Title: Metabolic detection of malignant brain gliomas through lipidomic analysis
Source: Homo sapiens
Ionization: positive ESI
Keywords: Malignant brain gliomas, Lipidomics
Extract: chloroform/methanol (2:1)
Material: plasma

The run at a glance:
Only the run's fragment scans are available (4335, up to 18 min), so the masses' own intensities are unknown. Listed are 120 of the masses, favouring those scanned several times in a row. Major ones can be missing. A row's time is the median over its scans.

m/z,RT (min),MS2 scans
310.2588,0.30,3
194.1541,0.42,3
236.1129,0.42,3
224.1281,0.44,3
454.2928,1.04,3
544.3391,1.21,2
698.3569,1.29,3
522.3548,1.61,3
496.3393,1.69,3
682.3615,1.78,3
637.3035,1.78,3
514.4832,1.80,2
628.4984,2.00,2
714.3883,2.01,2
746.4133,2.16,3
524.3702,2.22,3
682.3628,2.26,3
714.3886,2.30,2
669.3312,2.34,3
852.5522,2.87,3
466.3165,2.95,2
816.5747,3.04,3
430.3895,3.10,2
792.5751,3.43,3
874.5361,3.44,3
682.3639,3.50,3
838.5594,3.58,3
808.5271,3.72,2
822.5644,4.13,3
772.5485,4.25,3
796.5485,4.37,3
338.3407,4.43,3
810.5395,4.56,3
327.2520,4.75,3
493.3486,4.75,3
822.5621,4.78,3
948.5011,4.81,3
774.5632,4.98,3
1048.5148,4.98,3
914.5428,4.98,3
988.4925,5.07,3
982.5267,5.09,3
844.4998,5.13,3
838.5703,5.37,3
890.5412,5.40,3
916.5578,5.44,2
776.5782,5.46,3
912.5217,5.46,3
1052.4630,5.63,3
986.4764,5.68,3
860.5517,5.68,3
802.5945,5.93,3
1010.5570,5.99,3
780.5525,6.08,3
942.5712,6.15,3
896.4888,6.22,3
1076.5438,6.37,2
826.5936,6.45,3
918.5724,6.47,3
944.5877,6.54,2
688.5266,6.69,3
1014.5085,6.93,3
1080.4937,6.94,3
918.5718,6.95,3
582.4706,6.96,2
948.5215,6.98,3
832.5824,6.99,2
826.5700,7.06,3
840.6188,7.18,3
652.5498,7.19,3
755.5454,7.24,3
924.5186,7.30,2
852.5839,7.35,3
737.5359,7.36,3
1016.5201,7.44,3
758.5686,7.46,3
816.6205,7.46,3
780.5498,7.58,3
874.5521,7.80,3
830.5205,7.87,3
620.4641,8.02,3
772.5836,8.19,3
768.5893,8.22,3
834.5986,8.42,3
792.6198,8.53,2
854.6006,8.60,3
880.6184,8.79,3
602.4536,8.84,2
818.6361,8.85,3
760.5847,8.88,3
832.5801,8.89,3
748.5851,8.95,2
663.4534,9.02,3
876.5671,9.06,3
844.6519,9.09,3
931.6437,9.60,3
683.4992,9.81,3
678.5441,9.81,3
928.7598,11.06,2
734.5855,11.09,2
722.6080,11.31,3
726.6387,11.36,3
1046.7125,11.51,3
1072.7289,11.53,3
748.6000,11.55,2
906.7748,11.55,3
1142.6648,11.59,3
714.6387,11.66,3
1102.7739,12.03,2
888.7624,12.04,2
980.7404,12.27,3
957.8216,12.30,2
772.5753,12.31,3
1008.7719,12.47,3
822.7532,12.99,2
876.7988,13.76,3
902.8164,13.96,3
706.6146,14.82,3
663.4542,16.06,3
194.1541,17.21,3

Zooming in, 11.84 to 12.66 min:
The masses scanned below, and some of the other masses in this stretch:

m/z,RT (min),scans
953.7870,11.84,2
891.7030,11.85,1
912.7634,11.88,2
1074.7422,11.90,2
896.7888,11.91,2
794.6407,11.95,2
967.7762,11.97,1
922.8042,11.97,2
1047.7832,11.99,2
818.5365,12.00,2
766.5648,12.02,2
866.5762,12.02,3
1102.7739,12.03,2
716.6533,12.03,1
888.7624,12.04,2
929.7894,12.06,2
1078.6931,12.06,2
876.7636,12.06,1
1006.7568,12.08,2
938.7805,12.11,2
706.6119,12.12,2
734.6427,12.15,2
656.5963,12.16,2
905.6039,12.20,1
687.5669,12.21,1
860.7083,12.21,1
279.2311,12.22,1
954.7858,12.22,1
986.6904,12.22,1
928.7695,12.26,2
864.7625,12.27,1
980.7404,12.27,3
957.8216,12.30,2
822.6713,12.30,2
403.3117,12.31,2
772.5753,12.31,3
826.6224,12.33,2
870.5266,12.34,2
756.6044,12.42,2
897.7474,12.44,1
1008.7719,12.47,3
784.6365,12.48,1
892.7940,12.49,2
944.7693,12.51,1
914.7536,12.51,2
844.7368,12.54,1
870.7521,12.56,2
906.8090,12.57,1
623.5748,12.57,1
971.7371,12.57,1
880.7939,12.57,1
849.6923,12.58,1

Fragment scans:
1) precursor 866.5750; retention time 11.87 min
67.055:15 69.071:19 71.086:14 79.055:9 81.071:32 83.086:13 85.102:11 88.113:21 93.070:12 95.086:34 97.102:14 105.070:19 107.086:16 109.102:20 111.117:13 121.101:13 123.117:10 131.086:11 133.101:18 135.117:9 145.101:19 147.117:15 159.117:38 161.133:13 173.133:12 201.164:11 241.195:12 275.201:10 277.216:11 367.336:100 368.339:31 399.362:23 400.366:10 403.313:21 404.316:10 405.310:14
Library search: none. Formula: undetermined. Small ions: 173.133 C13H17+, 161.133 C12H17+, 159.117 C12H15+, 147.117 C11H15+, 145.101 C11H13+, 135.117 C10H15+, 133.101 C10H13+, 131.086 C10H11+, 123.117 C9H15+, 121.101 C9H13+, 111.117 C8H15+, 109.102 C8H13+, 107.086 C8H11+, 105.070 C8H9+, 97.102 C7H13+, 95.086 C7H11+, 93.070 C7H9+, 88.113 C5H14N+, 85.102 C6H13+, 83.086 C6H11+, 81.071 C6H9+, 79.055 C6H7+, 71.086 C5H11+, 69.071 C5H9+, 67.055 C5H7+.

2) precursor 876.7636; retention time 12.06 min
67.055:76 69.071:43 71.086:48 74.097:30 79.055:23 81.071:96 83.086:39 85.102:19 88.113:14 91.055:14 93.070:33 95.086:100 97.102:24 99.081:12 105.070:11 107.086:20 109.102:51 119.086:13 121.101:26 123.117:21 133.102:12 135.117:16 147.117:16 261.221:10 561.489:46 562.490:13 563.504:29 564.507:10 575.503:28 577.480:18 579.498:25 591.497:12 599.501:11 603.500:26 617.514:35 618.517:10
The ion is C54H102NO7+. Confidence 0.97. Likely class: Glycerolipids.
Peak assignments:
- 617.514 = C39H69O5+
- 603.500 = C38H67O5+
- 591.497 = C37H67O5+
- 579.498 = C36H67O5+
- 575.503 = C37H67O4+
- 563.504 = C36H67O4+
- 561.489 = C36H65O4+
- 261.221 = C18H29O+
- 147.117 = C11H15+
- 135.117 = C10H15+
- 133.102 = C10H13+
- 123.117 = C9H15+
- 121.101 = C9H13+
- 119.086 = C9H11+
- 109.102 = C8H13+
- 107.086 = C8H11+
- 105.070 = C8H9+
- 99.081 = C6H11O+
- 97.102 = C7H13+
- 95.086 = C7H11+
- 93.070 = C7H9+
- 91.055 = C7H7+
- 85.102 = C6H13+
- 83.086 = C6H11+
- 81.071 = C6H9+
- 79.055 = C6H7+
- 71.086 = C5H11+
- 69.071 = C5H9+
- 67.055 = C5H7+

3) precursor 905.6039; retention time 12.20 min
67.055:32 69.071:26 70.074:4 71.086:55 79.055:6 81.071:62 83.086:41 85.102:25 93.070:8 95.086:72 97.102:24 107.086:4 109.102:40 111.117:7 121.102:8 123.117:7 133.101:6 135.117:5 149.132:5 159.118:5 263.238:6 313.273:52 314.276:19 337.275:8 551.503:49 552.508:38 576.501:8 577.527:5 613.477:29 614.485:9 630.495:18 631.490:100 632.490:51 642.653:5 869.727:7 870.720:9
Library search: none. Formula: undetermined. Small ions: 133.101 C10H13+, 123.117 C9H15+, 121.102 C9H13+, 111.117 C8H15+, 109.102 C8H13+, 97.102 C7H13+, 95.086 C7H11+, 93.070 C7H9+, 85.102 C6H13+, 83.086 C6H11+, 81.071 C6H9+, 79.055 C6H7+, 71.086 C5H11+, 69.071 C5H9+, 67.055 C5H7+.

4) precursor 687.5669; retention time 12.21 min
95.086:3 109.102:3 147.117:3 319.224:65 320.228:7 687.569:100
C45H76NaO3+; most likely C45H76O3 as [M+Na]+. No structure assigned. Confidence 0.80. Likely class: Steroids and steroid derivatives.
Peak assignments:
- 687.569 = precursor
- 319.224 = C18H32NaO3+
- 147.117 = C11H15+
- 109.102 = C8H13+
- 95.086 = C7H11+

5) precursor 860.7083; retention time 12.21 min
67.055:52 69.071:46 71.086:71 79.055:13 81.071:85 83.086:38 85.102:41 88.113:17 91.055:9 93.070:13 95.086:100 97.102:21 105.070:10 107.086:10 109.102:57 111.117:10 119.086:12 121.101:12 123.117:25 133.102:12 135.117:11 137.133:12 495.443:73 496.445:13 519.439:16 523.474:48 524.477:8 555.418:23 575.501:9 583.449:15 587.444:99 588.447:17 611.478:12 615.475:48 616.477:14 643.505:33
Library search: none. Formula: undetermined. Small ions: 137.133 C10H17+, 135.117 C10H15+, 133.102 C10H13+, 123.117 C9H15+, 121.101 C9H13+, 119.086 C9H11+, 111.117 C8H15+, 109.102 C8H13+, 107.086 C8H11+, 105.070 C8H9+, 97.102 C7H13+, 95.086 C7H11+, 93.070 C7H9+, 91.055 C7H7+, 88.113 C5H14N+, 85.102 C6H13+, 83.086 C6H11+, 81.071 C6H9+, 79.055 C6H7+, 71.086 C5H11+, 69.071 C5H9+, 67.055 C5H7+.

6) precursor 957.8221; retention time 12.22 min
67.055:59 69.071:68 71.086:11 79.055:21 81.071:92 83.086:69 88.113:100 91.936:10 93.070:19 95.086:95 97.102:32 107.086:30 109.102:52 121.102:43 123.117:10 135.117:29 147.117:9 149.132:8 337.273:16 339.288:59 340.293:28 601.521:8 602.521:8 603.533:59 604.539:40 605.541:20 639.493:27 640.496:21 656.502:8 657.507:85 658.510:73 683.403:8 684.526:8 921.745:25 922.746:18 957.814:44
Ion formula probably C59H109N2O7+. This ion alone may not settle the call. Confidence 0.75.
Peak assignments:
- 658.510 = C40H68NO6+
- 657.507 = C41H69O6+
- 639.493 = C36H67N2O7+
- 601.521 = C39H69O4+
- 339.288 = C21H39O3+
- 149.132 = C11H17+
- 147.117 = C11H15+
- 135.117 = C10H15+
- 123.117 = C9H15+
- 121.102 = C9H13+
- 109.102 = C8H13+
- 107.086 = C8H11+
- 97.102 = C7H13+
- 95.086 = C7H11+
- 93.070 = C7H9+
- 88.113 = C5H14N+
- 83.086 = C6H11+
- 81.071 = C6H9+
- 79.055 = C6H7+
- 71.086 = C5H11+
- 69.071 = C5H9+
- 67.055 = C5H7+

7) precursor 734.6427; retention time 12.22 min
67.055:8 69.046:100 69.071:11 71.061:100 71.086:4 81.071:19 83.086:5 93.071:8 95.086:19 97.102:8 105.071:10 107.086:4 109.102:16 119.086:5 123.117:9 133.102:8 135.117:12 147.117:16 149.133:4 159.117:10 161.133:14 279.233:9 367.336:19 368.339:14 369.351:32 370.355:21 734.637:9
Ion formula probably C49H84NO3+. This scan alone may not settle the call. Some main peaks are unassigned, so the spectrum may be mixed.

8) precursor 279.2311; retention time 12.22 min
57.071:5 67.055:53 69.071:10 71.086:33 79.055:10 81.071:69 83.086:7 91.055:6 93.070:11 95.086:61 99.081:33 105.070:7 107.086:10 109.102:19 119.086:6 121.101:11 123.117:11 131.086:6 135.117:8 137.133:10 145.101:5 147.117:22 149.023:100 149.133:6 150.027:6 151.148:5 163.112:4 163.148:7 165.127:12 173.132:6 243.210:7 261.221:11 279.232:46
The ion is C18H31O2+. Confidence 1.00. Likely class: Fatty Acyls.
Peak assignments:
- 279.232 = precursor
- 261.221 = C18H29O+ (H2O lost)
- 243.210 = C18H27+ (2 H2O lost)
- 165.127 = C11H17O+
- 163.148 = C12H19+
- 163.112 = C11H15O+
- 151.148 = C11H19+
- 149.133 = C11H17+
- 147.117 = C11H15+
- 145.101 = C11H13+
- 137.133 = C10H17+
- 135.117 = C10H15+
- 131.086 = C10H11+
- 123.117 = C9H15+
- 121.101 = C9H13+
- 119.086 = C9H11+
- 109.102 = C8H13+
- 107.086 = C8H11+
- 105.070 = C8H9+
- 99.081 = C6H11O+
- 95.086 = C7H11+
- 93.070 = C7H9+
- 91.055 = C7H7+
- 83.086 = C6H11+
- 81.071 = C6H9+
- 79.055 = C6H7+
- 71.086 = C5H11+
- 69.071 = C5H9+
- 67.055 = C5H7+
- 57.071 = C4H9+

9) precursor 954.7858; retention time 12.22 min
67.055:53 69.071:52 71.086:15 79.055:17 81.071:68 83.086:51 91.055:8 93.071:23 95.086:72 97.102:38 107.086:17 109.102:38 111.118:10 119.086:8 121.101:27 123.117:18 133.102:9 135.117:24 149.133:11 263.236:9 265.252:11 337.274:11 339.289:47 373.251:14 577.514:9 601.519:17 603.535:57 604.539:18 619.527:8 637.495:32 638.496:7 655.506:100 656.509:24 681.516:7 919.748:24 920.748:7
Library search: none. Formula: undetermined. Mass differences fit H2O + NH3 to 919.748. Small ions: 149.133 C11H17+, 135.117 C10H15+, 133.102 C10H13+, 123.117 C9H15+, 121.101 C9H13+, 119.086 C9H11+, 111.118 C8H15+, 109.102 C8H13+, 107.086 C8H11+, 97.102 C7H13+, 95.086 C7H11+, 93.071 C7H9+, 91.055 C7H7+, 83.086 C6H11+, 81.071 C6H9+, 79.055 C6H7+, 71.086 C5H11+, 69.071 C5H9+, 67.055 C5H7+.

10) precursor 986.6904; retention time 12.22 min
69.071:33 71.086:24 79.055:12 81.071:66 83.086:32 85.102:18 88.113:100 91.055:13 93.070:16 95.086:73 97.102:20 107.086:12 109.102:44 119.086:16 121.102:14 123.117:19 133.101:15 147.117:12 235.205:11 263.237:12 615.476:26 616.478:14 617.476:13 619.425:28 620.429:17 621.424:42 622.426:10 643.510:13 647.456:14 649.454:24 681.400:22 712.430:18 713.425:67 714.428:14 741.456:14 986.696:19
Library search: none. Formula: undetermined. Small ions: 147.117 C11H15+, 133.101 C10H13+, 123.117 C9H15+, 121.102 C9H13+, 119.086 C9H11+, 109.102 C8H13+, 107.086 C8H11+, 97.102 C7H13+, 95.086 C7H11+, 93.070 C7H9+, 91.055 C7H7+, 88.113 C5H14N+, 85.102 C6H13+, 83.086 C6H11+, 81.071 C6H9+, 79.055 C6H7+, 71.086 C5H11+, 69.071 C5H9+.

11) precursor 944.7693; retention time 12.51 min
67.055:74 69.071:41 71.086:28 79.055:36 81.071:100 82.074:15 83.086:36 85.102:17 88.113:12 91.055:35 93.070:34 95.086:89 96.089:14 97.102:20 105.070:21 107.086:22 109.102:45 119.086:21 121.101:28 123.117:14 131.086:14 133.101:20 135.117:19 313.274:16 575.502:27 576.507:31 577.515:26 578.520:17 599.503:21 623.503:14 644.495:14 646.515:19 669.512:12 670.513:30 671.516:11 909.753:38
C61H102NO6+; most likely C61H98O6 as [M+NH4]+. No structure assigned. Confidence 0.91. Likely class: Glycerolipids.
Peak assignments:
- 669.512 = C42H69O6+
- 646.515 = C40H70O6+•
- 644.495 = C39H66NO6+
- 623.503 = C41H67O4+
- 599.503 = C39H67O4+
- 575.502 = C37H67O4+
- 313.274 = C19H37O3+
- 135.117 = C10H15+
- 133.101 = C10H13+
- 131.086 = C10H11+
- 123.117 = C9H15+
- 121.101 = C9H13+
- 119.086 = C9H11+
- 109.102 = C8H13+
- 107.086 = C8H11+
- 105.070 = C8H9+
- 97.102 = C7H13+
- 95.086 = C7H11+
- 93.070 = C7H9+
- 91.055 = C7H7+
- 85.102 = C6H13+
- 83.086 = C6H11+
- 81.071 = C6H9+
- 79.055 = C6H7+
- 71.086 = C5H11+
- 69.071 = C5H9+
- 67.055 = C5H7+

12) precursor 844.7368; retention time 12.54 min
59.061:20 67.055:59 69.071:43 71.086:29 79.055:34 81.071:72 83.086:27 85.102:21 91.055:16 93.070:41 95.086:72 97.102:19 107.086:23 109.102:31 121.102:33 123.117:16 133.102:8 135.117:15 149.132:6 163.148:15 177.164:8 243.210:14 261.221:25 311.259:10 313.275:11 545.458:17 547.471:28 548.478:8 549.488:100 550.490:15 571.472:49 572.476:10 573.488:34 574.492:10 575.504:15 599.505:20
[M+NH4]+ of TG 50:4, C53H94O6 (rule-based lipid annotation).
Peak assignments:
- 599.505 = C39H67O4+
- 575.504 = C37H67O4+
- 573.488 = C37H65O4+
- 571.472 = C37H63O4+
- 549.488 = C35H65O4+
- 547.471 = C35H63O4+
- 545.458 = C35H61O4+
- 313.275 = C19H37O3+
- 311.259 = C19H35O3+
- 261.221 = C18H29O+
- 243.210 = C18H27+
- 177.164 = C13H21+
- 163.148 = C12H19+
- 149.132 = C11H17+
- 135.117 = C10H15+
- 133.102 = C10H13+
- 123.117 = C9H15+
- 121.102 = C9H13+
- 109.102 = C8H13+
- 107.086 = C8H11+
- 97.102 = C7H13+
- 95.086 = C7H11+
- 93.070 = C7H9+
- 91.055 = C7H7+
- 85.102 = C6H13+
- 83.086 = C6H11+
- 81.071 = C6H9+
- 79.055 = C6H7+
- 71.086 = C5H11+
- 69.071 = C5H9+
- 67.055 = C5H7+

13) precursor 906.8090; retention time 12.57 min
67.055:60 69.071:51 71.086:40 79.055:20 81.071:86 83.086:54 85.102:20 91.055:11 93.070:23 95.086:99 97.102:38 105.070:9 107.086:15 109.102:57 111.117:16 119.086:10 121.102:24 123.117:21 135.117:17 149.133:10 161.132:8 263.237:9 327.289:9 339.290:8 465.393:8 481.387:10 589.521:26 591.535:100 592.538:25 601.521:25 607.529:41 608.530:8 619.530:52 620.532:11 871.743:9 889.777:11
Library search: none. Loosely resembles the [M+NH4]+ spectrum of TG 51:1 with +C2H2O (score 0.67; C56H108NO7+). Formula: undetermined. Small ions: 161.132 C12H17+, 149.133 C11H17+, 135.117 C10H15+, 123.117 C9H15+, 121.102 C9H13+, 119.086 C9H11+, 111.117 C8H15+, 109.102 C8H13+, 107.086 C8H11+, 105.070 C8H9+, 97.102 C7H13+, 95.086 C7H11+, 93.070 C7H9+, 91.055 C7H7+, 85.102 C6H13+, 83.086 C6H11+, 81.071 C6H9+, 79.055 C6H7+, 71.086 C5H11+, 69.071 C5H9+, 67.055 C5H7+.

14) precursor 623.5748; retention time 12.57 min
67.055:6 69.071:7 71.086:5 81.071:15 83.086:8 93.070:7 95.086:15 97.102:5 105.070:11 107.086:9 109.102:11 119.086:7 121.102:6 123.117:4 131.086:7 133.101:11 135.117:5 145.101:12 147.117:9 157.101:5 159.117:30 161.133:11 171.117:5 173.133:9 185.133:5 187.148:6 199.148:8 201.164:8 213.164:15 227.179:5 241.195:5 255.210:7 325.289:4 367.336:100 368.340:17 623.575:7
Ion formula probably C43H75O2+. Confidence 0.76. Likely class: Steroids and steroid derivatives.
Ranked candidates:
- 17% CCCCCCCCCCCCCCCC(=O)OC1CCC2(C)C(=CC=C3C2CCC2(C)C3CCC2C(C)CCCC(C)C)C1 as [M+H]+
- 4% CCCCCCCCCCCCCCCC(=O)OC1CCC2(C)C3CCC4(C)C(C(C)CCCC(C)C)CCC4C3CC3OC32C1 as [M+H-H2O]+
- 79% none of these
Peak assignments:
- 623.575 = precursor
- 367.336 = C27H43+
- 325.289 = C24H37+
- 255.210 = C19H27+
- 241.195 = C18H25+
- 227.179 = C17H23+
- 213.164 = C16H21+
- 201.164 = C15H21+
- 199.148 = C15H19+
- 187.148 = C14H19+
- 185.133 = C14H17+
- 173.133 = C13H17+
- 171.117 = C13H15+
- 161.133 = C12H17+
- 159.117 = C12H15+
- 157.101 = C12H13+
- 147.117 = C11H15+
- 145.101 = C11H13+
- 135.117 = C10H15+
- 133.101 = C10H13+
- 131.086 = C10H11+
- 123.117 = C9H15+
- 121.102 = C9H13+
- 119.086 = C9H11+
- 109.102 = C8H13+
- 107.086 = C8H11+
- 105.070 = C8H9+
- 97.102 = C7H13+
- 95.086 = C7H11+
- 93.070 = C7H9+
- 83.086 = C6H11+
- 81.071 = C6H9+
- 71.086 = C5H11+
- 69.071 = C5H9+
- 67.055 = C5H7+

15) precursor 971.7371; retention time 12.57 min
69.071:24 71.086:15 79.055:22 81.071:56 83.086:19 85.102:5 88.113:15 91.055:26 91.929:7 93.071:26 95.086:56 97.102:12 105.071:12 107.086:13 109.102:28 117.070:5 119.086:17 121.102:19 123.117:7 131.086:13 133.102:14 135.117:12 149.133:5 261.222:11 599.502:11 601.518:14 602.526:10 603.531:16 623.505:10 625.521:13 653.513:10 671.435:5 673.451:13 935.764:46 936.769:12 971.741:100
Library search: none. Formula: undetermined. Mass differences fit HCl to 935.764. Small ions: 149.133 C11H17+, 135.117 C10H15+, 133.102 C10H13+, 131.086 C10H11+, 123.117 C9H15+, 121.102 C9H13+, 119.086 C9H11+, 117.070 C9H9+, 109.102 C8H13+, 107.086 C8H11+, 105.071 C8H9+, 97.102 C7H13+, 95.086 C7H11+, 93.071 C7H9+, 91.055 C7H7+, 88.113 C5H14N+, 85.102 C6H13+, 83.086 C6H11+, 81.071 C6H9+, 79.055 C6H7+, 71.086 C5H11+, 69.071 C5H9+.

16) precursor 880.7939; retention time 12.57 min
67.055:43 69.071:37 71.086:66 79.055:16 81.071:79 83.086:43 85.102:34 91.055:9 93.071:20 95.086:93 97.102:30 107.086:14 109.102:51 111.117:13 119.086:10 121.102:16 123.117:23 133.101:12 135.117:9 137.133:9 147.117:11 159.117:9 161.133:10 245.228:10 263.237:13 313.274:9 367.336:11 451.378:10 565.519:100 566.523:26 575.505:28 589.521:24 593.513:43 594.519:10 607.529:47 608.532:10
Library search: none. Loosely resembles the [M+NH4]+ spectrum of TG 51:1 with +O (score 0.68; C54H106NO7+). Formula: undetermined. Small ions: 161.133 C12H17+, 159.117 C12H15+, 147.117 C11H15+, 137.133 C10H17+, 135.117 C10H15+, 133.101 C10H13+, 123.117 C9H15+, 121.102 C9H13+, 119.086 C9H11+, 111.117 C8H15+, 109.102 C8H13+, 107.086 C8H11+, 97.102 C7H13+, 95.086 C7H11+, 93.071 C7H9+, 91.055 C7H7+, 85.102 C6H13+, 83.086 C6H11+, 81.071 C6H9+, 79.055 C6H7+, 71.086 C5H11+, 69.071 C5H9+, 67.055 C5H7+.

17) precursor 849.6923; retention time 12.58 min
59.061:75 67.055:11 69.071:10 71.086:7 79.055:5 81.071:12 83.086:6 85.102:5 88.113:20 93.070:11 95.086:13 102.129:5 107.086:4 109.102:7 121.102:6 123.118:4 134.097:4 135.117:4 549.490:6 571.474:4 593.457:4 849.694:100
Elutes with scan 12, and together they fit one molecule, C53H94O6, as [M+NH4]+ there and [M+Na]+ here. That would make the ion C53H94NaO6+.

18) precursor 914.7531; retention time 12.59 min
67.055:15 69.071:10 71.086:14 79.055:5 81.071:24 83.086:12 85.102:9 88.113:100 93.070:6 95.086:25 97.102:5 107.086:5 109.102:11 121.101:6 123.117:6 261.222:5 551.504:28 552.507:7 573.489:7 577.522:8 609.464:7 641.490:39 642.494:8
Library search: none. Formula: undetermined. Small ions: 123.117 C9H15+, 121.101 C9H13+, 109.102 C8H13+, 97.102 C7H13+, 95.086 C7H11+, 93.070 C7H9+, 88.113 C5H14N+, 85.102 C6H13+, 83.086 C6H11+, 81.071 C6H9+, 79.055 C6H7+, 71.086 C5H11+, 69.071 C5H9+, 67.055 C5H7+.

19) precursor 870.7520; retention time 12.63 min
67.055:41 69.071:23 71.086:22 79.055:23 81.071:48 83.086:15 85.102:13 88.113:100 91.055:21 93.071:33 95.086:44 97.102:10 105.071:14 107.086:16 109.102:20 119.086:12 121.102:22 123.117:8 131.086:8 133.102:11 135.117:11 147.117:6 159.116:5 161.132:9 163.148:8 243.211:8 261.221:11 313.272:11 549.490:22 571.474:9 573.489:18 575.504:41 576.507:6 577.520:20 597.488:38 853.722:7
The ion is C55H100NO6+. Confidence 0.99. Likely class: Glycerolipids.
Peak assignments:
- 597.488 = C39H65O4+
- 577.520 = C37H69O4+
- 575.504 = C37H67O4+
- 573.489 = C37H65O4+
- 571.474 = C37H63O4+
- 549.490 = C35H65O4+
- 261.221 = C18H29O+
- 243.211 = C18H27+
- 163.148 = C12H19+
- 161.132 = C12H17+
- 159.116 = C12H15+
- 147.117 = C11H15+
- 135.117 = C10H15+
- 133.102 = C10H13+
- 131.086 = C10H11+
- 123.117 = C9H15+
- 121.102 = C9H13+
- 119.086 = C9H11+
- 109.102 = C8H13+
- 107.086 = C8H11+
- 105.071 = C8H9+
- 97.102 = C7H13+
- 95.086 = C7H11+
- 93.071 = C7H9+
- 91.055 = C7H7+
- 85.102 = C6H13+
- 83.086 = C6H11+
- 81.071 = C6H9+
- 79.055 = C6H7+
- 71.086 = C5H11+
- 69.071 = C5H9+
- 67.055 = C5H7+

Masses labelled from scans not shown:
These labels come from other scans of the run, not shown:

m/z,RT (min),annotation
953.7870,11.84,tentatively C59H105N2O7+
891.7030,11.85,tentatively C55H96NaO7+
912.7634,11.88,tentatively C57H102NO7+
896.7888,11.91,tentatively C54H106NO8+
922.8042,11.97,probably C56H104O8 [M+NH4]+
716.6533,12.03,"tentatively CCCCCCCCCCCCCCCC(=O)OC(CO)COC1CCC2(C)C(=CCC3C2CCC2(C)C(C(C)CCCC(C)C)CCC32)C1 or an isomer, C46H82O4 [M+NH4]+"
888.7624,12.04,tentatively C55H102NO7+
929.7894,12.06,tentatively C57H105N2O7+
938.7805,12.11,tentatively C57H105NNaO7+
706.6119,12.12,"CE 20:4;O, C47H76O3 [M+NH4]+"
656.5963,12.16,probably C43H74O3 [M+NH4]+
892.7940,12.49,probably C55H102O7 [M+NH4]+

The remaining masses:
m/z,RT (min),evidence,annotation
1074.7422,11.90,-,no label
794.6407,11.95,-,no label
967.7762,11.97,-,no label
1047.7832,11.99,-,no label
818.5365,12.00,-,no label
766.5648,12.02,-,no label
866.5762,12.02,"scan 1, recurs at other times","no label (perhaps background, or a peak's tail)"
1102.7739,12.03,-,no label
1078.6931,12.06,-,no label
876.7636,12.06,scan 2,C54H102NO7+
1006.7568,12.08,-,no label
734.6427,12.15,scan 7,tentatively C49H84NO3+ (the spectrum may be mixed)
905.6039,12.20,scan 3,no label
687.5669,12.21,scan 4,probably C45H76O3 [M+Na]+
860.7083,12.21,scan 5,no label
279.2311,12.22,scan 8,C18H31O2+
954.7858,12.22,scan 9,no label
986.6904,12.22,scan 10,no label
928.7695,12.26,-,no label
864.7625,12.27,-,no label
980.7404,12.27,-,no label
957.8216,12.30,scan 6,tentatively C59H109N2O7+
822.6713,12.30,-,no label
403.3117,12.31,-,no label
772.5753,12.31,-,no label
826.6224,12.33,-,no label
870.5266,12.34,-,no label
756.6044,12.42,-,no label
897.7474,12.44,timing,probably [M+Na]+ of the molecule that gives 892.7940 (C55H102O7)
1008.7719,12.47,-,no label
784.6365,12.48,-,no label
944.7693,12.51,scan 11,probably C61H98O6 [M+NH4]+
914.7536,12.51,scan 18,no label
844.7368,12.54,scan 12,"TG 50:4, C53H94O6 [M+NH4]+"
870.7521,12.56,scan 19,C55H100NO6+
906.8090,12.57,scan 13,no label
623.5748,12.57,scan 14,tentatively C43H75O2+
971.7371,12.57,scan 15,no label
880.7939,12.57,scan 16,no label
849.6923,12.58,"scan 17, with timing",probably [M+Na]+ of the molecule that gives 844.7368 (TG 50:4)

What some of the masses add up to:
- At 12.49 min, 2 masses probably come from one molecule, C55H102O7: 892.7940 [M+NH4]+ and 897.7474 [M+Na]+.
- At 12.54 min, 2 masses probably come from one molecule, TG 50:4 (C53H94O6): 844.7368 [M+NH4]+ and 849.6923 [M+Na]+.